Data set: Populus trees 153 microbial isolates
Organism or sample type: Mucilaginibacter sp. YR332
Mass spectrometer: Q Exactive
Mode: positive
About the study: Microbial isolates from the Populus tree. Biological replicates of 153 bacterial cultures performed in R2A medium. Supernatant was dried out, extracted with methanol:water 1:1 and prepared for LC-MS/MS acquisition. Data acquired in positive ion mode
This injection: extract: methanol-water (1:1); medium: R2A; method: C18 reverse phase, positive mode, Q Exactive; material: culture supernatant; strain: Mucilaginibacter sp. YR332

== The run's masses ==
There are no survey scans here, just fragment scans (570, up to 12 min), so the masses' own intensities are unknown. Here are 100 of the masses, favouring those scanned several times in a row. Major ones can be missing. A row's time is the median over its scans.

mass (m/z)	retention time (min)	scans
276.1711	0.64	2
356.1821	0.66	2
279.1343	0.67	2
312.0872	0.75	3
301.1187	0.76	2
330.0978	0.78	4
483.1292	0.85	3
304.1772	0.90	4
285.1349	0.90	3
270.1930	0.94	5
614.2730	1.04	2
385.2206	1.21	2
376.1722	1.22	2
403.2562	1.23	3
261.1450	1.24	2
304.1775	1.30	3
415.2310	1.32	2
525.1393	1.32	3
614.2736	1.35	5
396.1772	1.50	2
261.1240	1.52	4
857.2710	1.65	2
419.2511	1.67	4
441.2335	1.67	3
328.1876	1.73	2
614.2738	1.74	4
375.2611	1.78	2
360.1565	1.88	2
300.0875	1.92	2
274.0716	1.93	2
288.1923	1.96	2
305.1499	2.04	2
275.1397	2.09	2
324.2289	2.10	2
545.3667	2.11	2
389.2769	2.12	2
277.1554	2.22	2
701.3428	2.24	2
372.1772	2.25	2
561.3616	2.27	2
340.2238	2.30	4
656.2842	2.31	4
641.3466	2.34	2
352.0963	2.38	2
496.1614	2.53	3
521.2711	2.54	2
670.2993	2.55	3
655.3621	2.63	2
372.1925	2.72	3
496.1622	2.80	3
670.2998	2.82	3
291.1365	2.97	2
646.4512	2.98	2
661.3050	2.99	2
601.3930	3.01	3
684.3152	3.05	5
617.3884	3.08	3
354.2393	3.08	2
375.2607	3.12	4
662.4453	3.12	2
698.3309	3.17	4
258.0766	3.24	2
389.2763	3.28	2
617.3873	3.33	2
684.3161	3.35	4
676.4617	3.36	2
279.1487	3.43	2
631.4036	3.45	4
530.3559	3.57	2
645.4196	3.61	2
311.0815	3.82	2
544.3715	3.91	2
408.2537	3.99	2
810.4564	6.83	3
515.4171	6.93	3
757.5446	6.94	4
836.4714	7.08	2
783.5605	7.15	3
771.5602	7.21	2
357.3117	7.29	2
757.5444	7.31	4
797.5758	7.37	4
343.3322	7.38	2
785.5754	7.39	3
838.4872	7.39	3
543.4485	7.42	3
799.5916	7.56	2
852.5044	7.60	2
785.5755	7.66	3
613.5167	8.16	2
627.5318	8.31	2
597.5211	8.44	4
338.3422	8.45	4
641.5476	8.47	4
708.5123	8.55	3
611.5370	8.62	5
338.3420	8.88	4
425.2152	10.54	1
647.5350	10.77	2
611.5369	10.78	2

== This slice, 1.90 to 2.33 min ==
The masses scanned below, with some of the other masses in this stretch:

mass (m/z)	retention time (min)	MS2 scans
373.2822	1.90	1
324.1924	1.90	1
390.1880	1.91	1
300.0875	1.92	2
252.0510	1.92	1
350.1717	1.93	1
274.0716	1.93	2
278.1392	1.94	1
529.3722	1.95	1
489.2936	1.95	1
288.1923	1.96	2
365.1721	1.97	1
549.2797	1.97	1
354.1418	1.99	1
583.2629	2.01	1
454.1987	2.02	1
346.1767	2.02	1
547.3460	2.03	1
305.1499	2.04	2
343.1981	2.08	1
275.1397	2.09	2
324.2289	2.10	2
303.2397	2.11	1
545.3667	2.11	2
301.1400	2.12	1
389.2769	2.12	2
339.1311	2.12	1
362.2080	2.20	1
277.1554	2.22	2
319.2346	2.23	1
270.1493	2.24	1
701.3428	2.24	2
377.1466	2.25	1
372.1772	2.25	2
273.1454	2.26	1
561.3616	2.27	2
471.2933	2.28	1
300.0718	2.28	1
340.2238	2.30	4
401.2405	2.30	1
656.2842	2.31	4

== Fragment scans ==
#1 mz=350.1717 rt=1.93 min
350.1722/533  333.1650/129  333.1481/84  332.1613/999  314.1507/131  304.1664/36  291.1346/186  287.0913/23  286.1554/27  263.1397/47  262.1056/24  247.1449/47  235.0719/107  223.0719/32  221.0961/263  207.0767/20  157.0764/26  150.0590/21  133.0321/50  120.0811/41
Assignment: Assigned product ions: 332.1613 C17H22N3O4+, 221.0961 C16H13O+. The ion is C17H24N3O5+. Estimated probability 0.95.

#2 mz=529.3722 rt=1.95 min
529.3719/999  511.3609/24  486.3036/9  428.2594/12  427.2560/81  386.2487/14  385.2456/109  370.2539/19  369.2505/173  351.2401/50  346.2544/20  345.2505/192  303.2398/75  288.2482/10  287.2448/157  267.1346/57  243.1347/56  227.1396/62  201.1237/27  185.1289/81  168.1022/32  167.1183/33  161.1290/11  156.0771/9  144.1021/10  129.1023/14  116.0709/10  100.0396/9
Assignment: Likely formula C25H48N6O6 ([M+H]+, ion C25H49N6O6+). Estimated probability 0.98.
Possible structures for C25H48N6O6 [M+H]+ (probability):
- CC(=O)NCCCCCNC(=O)CCC(=O)NCCCCCNC(=O)CCC(=O)N(O)CCCCCN (in silico) (0.05)
- CC(=O)NCCCCCNC(=O)CCC(=O)N(O)CCCCCNC(=O)CCC(=O)NCCCCCN (in silico) (0.04)
- CC(=O)NCCCCCNC(=O)CCC(=O)NCCCCCNC(=O)CCC(=O)NCCCCCNO (0.03)
- something else (0.88)

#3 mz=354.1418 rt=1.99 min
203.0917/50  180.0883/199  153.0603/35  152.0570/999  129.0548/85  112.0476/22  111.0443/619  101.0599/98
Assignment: Assigned product ions: 180.0883 C7H10N5O+, 152.0570 C5H6N5O+, 111.0443 C6H7O2+, 101.0599 C5H9O2+. Likely formula C14H19N5O6 ([M+H]+, ion C14H20N5O6+). Estimated probability 0.97.

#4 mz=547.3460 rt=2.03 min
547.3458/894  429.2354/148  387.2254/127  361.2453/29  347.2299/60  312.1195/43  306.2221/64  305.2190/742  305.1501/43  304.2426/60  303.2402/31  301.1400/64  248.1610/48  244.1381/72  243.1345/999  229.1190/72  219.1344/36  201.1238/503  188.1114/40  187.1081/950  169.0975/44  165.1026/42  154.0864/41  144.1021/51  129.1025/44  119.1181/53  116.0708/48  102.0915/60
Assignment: Likely formula C24H46N6O8 ([M+H]+, ion C24H47N6O8+). Estimated probability 0.94. Class: Fatty Acyls.
Possible structures for C24H46N6O8 [M+H]+ (probability):
- CC(=O)N(O)CCCCCNC(=O)CCC(=O)N(O)CCCCCNC(=O)CCC(=O)N(O)CCCCN (0.52)
- something else (0.48)

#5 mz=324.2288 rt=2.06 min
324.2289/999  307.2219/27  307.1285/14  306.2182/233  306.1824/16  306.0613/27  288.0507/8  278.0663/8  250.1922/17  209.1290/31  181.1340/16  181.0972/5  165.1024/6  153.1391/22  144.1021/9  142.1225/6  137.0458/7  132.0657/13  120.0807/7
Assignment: Precursor loses H2O to 306.2182. Fragments with one fitting formula: 153.1391 C9H17N2+, 132.0657 C5H10NO3+. Candidate ion formulas, none certain: C17H30N3O3+ 0.74. If right, neutral C17H29N3O3, [M+H]+.

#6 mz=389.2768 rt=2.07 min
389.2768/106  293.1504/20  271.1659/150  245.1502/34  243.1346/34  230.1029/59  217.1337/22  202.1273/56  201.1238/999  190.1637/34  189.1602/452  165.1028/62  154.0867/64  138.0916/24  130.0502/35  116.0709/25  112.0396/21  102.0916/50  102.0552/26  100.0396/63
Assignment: [M+H]+ of C18H36N4O5; a weak lead is CCCC(=O)N(O)CCCCCNC(=O)CCC(=O)N(O)CCCCCN or something close to it. Estimated probability 0.52. Class: Fatty Acyls.
Possible structures for C18H36N4O5 [M+H]+ (probability):
- CCCC(=O)N(O)CCCCCNC(=O)CCC(=O)N(O)CCCCCN (0.32)
- something else (0.68)

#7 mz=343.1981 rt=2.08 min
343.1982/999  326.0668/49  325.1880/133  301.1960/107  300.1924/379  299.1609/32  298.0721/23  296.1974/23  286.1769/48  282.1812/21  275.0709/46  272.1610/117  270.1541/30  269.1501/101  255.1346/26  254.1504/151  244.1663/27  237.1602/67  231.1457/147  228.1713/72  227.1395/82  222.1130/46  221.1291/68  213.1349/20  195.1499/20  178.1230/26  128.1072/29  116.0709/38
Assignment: Precursor loses H2O to 325.1880, HNCO to 300.1924. Ion formula probably C15H27N4O5+. This scan alone may not settle the call. Estimated probability 0.83.

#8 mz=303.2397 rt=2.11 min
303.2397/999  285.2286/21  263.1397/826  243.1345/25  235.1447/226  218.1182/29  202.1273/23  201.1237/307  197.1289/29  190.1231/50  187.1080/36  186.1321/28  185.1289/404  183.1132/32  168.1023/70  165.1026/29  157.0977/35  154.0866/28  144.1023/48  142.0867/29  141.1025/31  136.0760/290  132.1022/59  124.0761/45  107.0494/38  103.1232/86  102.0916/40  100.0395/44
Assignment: Likely formula C14H30N4O3 ([M+H]+, ion C14H31N4O3+). Estimated probability 0.89.
Possible structures for C14H30N4O3 [M+H]+ (probability):
- NCCCCCNC(=O)CCC(=O)N(O)CCCCCN (in silico) (0.21)
- something else (0.79)

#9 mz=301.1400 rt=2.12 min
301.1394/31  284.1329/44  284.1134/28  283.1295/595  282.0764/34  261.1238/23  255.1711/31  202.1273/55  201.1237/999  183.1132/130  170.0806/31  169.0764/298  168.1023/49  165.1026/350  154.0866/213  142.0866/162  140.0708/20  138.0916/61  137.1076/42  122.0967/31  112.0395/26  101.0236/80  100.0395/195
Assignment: Fragments: 283.1295 C13H19N2O5+, 201.1237 C9H17N2O3+. The ion is C13H21N2O6+. Estimated probability 1.00.

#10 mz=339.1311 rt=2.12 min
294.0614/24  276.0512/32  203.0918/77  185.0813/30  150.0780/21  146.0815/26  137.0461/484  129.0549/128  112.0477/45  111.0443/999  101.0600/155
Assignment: Fragment formulas: 137.0461 C5H5N4O+, 111.0443 C6H7O2+. Likely formula C14H18N4O6 ([M+H]+, ion C14H19N4O6+). Estimated probability 0.96.

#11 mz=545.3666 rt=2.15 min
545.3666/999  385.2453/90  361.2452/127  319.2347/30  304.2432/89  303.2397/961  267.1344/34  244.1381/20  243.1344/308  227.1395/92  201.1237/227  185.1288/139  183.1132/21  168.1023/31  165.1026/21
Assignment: Likely formula C25H48N6O7 ([M+H]+, ion C25H49N6O7+). Estimated probability 0.99. Class: Fatty Acyls.
Possible structures for C25H48N6O7 [M+H]+ (probability):
- CC(=O)N(O)CCCCCNC(=O)CCC(=O)N(O)CCCCCNC(=O)CCC(=O)NCCCCCN (0.15)
- CC(=O)NCCCCCNC(=O)CCC(=O)N(O)CCCCCNC(=O)CCC(=O)N(O)CCCCCN (0.08)
- CC(=O)N(O)CCCCCNC(=O)CCC(=O)NCCCCCNC(=O)CCC(=O)N(O)CCCCCN (0.05)
- something else (0.72)

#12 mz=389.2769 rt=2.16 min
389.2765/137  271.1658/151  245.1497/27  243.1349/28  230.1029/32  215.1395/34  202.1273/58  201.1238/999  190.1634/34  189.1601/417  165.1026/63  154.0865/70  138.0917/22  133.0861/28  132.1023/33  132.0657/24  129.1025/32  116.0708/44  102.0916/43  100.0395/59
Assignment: Assigned product ions: 271.1658 C13H23N2O4+, 201.1238 C9H17N2O3+, 189.1601 C9H21N2O2+, 165.1026 C9H13N2O+, 154.0865 C8H12NO2+, 100.0395 C4H6NO2+. [M+H]+ of C18H36N4O5; a weak lead is CCCC(=O)N(O)CCCCCNC(=O)CCC(=O)N(O)CCCCCN or something close to it. Estimated probability 0.52. Class: Fatty Acyls.
Possible structures for C18H36N4O5 [M+H]+ (probability):
- CCCC(=O)N(O)CCCCCNC(=O)CCC(=O)N(O)CCCCCN (0.32)
- something else (0.68)

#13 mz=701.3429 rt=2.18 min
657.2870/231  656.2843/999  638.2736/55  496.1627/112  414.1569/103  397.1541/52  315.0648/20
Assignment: Precursor loses C2H7N to 656.2843.

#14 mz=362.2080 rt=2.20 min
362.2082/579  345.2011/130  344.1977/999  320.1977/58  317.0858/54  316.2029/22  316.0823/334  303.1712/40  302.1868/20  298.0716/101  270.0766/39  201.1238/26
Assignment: Precursor loses H2O to 344.1977. Assigned product ions: 344.1977 C19H26N3O3+, 320.1977 C17H26N3O3+. Likely formula C19H27N3O4 ([M+H]+, ion C19H28N3O4+). Estimated probability 0.72.

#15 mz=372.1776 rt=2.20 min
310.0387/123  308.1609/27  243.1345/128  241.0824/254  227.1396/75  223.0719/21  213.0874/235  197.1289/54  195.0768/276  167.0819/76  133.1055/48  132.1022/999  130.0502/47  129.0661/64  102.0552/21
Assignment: Precursor loses C5H7NO3 to 243.1345. Assigned ions: 241.0824 C10H13N2O5+, 195.0768 C9H11N2O3+, 132.1022 C6H14NO2+. Likely formula C16H25N3O7 ([M+H]+, ion C16H26N3O7+). Estimated probability 0.73.
Possible structures (probability):
- Glu-Glu-Ile, CCC(C)C(NC(=O)C(CCC(=O)O)NC(=O)C(N)CCC(=O)O)C(=O)O as [M+H-H2O]+ (0.05)
- Glu-Glu-Leu, CC(C)CC(NC(=O)C(CCC(=O)O)NC(=O)C(N)CCC(=O)O)C(=O)O as [M+H-H2O]+ (0.04)
- CCC(C)C(NC(=O)C(CCC(=O)O)NC(=O)C1CCC(=O)N1)C(=O)O as [M+H]+ (in silico) (0.04)
- something else (0.87)

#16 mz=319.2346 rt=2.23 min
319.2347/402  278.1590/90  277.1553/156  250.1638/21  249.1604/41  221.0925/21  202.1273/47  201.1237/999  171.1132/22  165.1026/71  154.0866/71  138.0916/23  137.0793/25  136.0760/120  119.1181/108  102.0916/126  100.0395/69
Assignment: Likely formula C14H30N4O4 ([M+H]+, ion C14H31N4O4+). Estimated probability 0.89.
Possible structures for C14H30N4O4 [M+H]+ (probability):
- NCCCCCN(O)C(=O)CCC(=O)NCCCCCNO (in silico) (0.15)
- NCCCCCN(O)C(=O)CCC(=O)N(O)CCCCCN (in silico) (0.06)
- something else (0.79)

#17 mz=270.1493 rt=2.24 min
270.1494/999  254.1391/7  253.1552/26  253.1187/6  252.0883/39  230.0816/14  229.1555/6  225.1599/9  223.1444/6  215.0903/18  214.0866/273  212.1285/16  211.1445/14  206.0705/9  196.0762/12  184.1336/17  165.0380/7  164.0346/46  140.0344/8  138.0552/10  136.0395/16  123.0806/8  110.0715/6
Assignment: Precursor loses C4H8 to 214.0866. Fragment formulas: 214.0866 C13H12NO2+, 136.0395 C7H6NO2+. Likely formula C17H19NO2 ([M+H]+, ion C17H20NO2+). Estimated probability 0.81.

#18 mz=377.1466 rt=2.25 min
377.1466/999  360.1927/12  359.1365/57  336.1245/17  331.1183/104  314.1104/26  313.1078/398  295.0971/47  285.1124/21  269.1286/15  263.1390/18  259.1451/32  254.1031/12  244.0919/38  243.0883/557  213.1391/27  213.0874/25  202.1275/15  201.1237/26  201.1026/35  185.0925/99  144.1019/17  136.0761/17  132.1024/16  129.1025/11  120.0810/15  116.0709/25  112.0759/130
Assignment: Fragments: 243.0883 C12H11N4O2+, 112.0759 C6H10NO+. [M+H]+ of C17H20N4O6: Riboflavin, Cc1cc2nc3c(=O)[nH]c(=O)nc-3n(CC(O)C(O)C(O)CO)c2cc1C, or an isomer much like it. Estimated probability 1.00. Class: Pteridines and derivatives.

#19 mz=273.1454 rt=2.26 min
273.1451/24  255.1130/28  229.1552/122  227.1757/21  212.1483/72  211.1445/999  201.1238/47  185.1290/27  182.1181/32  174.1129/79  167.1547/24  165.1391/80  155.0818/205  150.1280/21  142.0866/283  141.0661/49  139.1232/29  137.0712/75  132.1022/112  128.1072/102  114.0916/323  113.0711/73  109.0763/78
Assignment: Precursor loses CO2 to 229.1552. Peaks explained: 229.1552 C11H21N2O3+, 211.1445 C11H19N2O2+, 155.0818 C7H11N2O2+, 142.0866 C7H12NO2+, 132.1022 C6H14NO2+, 114.0916 C6H12NO+. Likely formula C12H20N2O5 ([M+H]+, ion C12H21N2O5+). Estimated probability 0.74. Class: Carboxylic acids and derivatives.

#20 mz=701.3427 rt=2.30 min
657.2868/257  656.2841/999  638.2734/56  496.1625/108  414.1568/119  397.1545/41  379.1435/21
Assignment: Precursor loses C2H7N to 656.2841.

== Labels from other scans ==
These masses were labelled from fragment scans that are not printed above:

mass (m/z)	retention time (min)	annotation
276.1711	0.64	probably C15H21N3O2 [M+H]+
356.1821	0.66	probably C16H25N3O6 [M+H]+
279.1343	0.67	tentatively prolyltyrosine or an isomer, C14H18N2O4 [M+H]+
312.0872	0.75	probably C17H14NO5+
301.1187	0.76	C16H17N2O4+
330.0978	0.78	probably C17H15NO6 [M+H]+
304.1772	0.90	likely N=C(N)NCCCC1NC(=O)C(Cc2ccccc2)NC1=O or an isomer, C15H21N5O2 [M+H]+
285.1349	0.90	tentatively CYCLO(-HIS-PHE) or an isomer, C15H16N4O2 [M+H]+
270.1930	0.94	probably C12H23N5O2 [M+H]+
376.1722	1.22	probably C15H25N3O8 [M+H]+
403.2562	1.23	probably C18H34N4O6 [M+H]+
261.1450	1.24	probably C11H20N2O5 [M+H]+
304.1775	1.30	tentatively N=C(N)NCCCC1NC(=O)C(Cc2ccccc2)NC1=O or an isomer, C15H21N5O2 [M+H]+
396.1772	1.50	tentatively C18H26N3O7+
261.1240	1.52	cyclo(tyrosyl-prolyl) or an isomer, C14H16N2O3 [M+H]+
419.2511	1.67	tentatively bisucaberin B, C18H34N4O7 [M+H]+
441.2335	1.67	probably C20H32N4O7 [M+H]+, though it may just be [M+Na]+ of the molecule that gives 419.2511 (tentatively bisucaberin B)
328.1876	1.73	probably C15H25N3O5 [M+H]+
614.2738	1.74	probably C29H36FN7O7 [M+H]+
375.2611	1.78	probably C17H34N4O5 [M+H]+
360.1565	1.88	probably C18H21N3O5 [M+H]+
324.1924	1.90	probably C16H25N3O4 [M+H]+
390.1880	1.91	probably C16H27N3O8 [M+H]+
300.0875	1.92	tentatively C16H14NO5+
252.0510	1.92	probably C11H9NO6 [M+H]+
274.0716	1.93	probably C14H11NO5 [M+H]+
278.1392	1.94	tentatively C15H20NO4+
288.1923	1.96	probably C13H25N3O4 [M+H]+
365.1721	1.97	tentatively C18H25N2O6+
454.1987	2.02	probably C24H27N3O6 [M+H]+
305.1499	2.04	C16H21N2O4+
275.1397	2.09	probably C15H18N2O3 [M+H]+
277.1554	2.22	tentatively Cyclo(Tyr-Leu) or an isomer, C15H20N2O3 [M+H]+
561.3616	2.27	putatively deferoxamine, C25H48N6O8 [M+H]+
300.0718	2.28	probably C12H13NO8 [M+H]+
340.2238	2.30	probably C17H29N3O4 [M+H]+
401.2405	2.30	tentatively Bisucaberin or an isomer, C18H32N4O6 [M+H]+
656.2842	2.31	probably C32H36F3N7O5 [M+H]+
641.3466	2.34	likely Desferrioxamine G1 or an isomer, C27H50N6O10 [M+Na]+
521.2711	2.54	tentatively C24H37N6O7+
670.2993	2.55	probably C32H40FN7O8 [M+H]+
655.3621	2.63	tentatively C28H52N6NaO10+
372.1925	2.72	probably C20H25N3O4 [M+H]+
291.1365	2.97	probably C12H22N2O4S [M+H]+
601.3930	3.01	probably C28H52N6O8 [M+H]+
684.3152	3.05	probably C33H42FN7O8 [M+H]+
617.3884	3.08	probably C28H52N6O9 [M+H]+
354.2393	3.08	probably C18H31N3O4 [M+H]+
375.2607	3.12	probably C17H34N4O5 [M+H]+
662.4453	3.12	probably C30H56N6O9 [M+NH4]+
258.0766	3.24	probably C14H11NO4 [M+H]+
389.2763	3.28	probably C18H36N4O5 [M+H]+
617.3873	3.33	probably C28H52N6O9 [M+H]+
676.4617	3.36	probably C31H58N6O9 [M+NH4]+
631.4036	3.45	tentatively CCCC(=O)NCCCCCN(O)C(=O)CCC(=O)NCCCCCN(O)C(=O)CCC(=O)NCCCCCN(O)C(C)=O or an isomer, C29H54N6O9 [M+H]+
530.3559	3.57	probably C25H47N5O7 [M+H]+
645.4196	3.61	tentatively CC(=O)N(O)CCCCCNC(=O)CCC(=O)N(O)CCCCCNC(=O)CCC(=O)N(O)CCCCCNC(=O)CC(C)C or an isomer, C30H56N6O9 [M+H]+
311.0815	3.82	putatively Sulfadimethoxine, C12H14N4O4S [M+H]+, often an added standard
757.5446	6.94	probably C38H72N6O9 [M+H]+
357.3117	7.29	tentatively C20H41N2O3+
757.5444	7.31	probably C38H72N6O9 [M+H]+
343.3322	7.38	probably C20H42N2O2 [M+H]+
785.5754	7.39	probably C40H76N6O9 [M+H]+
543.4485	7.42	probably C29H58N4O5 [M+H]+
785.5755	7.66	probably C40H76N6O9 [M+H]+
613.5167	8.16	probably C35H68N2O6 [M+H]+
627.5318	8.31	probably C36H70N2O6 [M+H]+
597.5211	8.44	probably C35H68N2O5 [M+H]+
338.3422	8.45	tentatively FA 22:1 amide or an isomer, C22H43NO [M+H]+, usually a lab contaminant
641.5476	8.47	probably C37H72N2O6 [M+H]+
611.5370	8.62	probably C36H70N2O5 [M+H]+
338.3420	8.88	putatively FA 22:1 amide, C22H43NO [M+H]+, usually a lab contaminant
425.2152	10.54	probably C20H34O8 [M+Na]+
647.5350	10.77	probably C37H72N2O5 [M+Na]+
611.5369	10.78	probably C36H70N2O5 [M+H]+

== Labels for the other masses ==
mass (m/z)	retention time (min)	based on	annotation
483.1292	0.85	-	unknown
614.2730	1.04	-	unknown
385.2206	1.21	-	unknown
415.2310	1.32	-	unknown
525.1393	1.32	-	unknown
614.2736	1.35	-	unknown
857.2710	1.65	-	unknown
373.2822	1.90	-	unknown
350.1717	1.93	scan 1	C17H24N3O5+
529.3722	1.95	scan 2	probably C25H48N6O6 [M+H]+
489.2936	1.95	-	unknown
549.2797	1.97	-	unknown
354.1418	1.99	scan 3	probably C14H19N5O6 [M+H]+
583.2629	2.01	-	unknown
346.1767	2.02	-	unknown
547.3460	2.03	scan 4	probably C24H46N6O8 [M+H]+
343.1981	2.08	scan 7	tentatively C15H27N4O5+
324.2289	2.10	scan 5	unknown
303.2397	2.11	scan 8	probably C14H30N4O3 [M+H]+
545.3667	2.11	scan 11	probably C25H48N6O7 [M+H]+
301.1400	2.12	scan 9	C13H21N2O6+
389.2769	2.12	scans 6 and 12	tentatively CCCC(=O)N(O)CCCCCNC(=O)CCC(=O)N(O)CCCCCN or an isomer, C18H36N4O5 [M+H]+
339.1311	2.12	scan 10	probably C14H18N4O6 [M+H]+
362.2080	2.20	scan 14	probably C19H27N3O4 [M+H]+
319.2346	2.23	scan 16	probably C14H30N4O4 [M+H]+
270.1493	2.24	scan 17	probably C17H19NO2 [M+H]+
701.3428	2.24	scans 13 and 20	unknown
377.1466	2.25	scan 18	Riboflavin or an isomer, C17H20N4O6 [M+H]+
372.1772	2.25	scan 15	probably C16H25N3O7 [M+H]+
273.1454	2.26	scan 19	probably C12H20N2O5 [M+H]+
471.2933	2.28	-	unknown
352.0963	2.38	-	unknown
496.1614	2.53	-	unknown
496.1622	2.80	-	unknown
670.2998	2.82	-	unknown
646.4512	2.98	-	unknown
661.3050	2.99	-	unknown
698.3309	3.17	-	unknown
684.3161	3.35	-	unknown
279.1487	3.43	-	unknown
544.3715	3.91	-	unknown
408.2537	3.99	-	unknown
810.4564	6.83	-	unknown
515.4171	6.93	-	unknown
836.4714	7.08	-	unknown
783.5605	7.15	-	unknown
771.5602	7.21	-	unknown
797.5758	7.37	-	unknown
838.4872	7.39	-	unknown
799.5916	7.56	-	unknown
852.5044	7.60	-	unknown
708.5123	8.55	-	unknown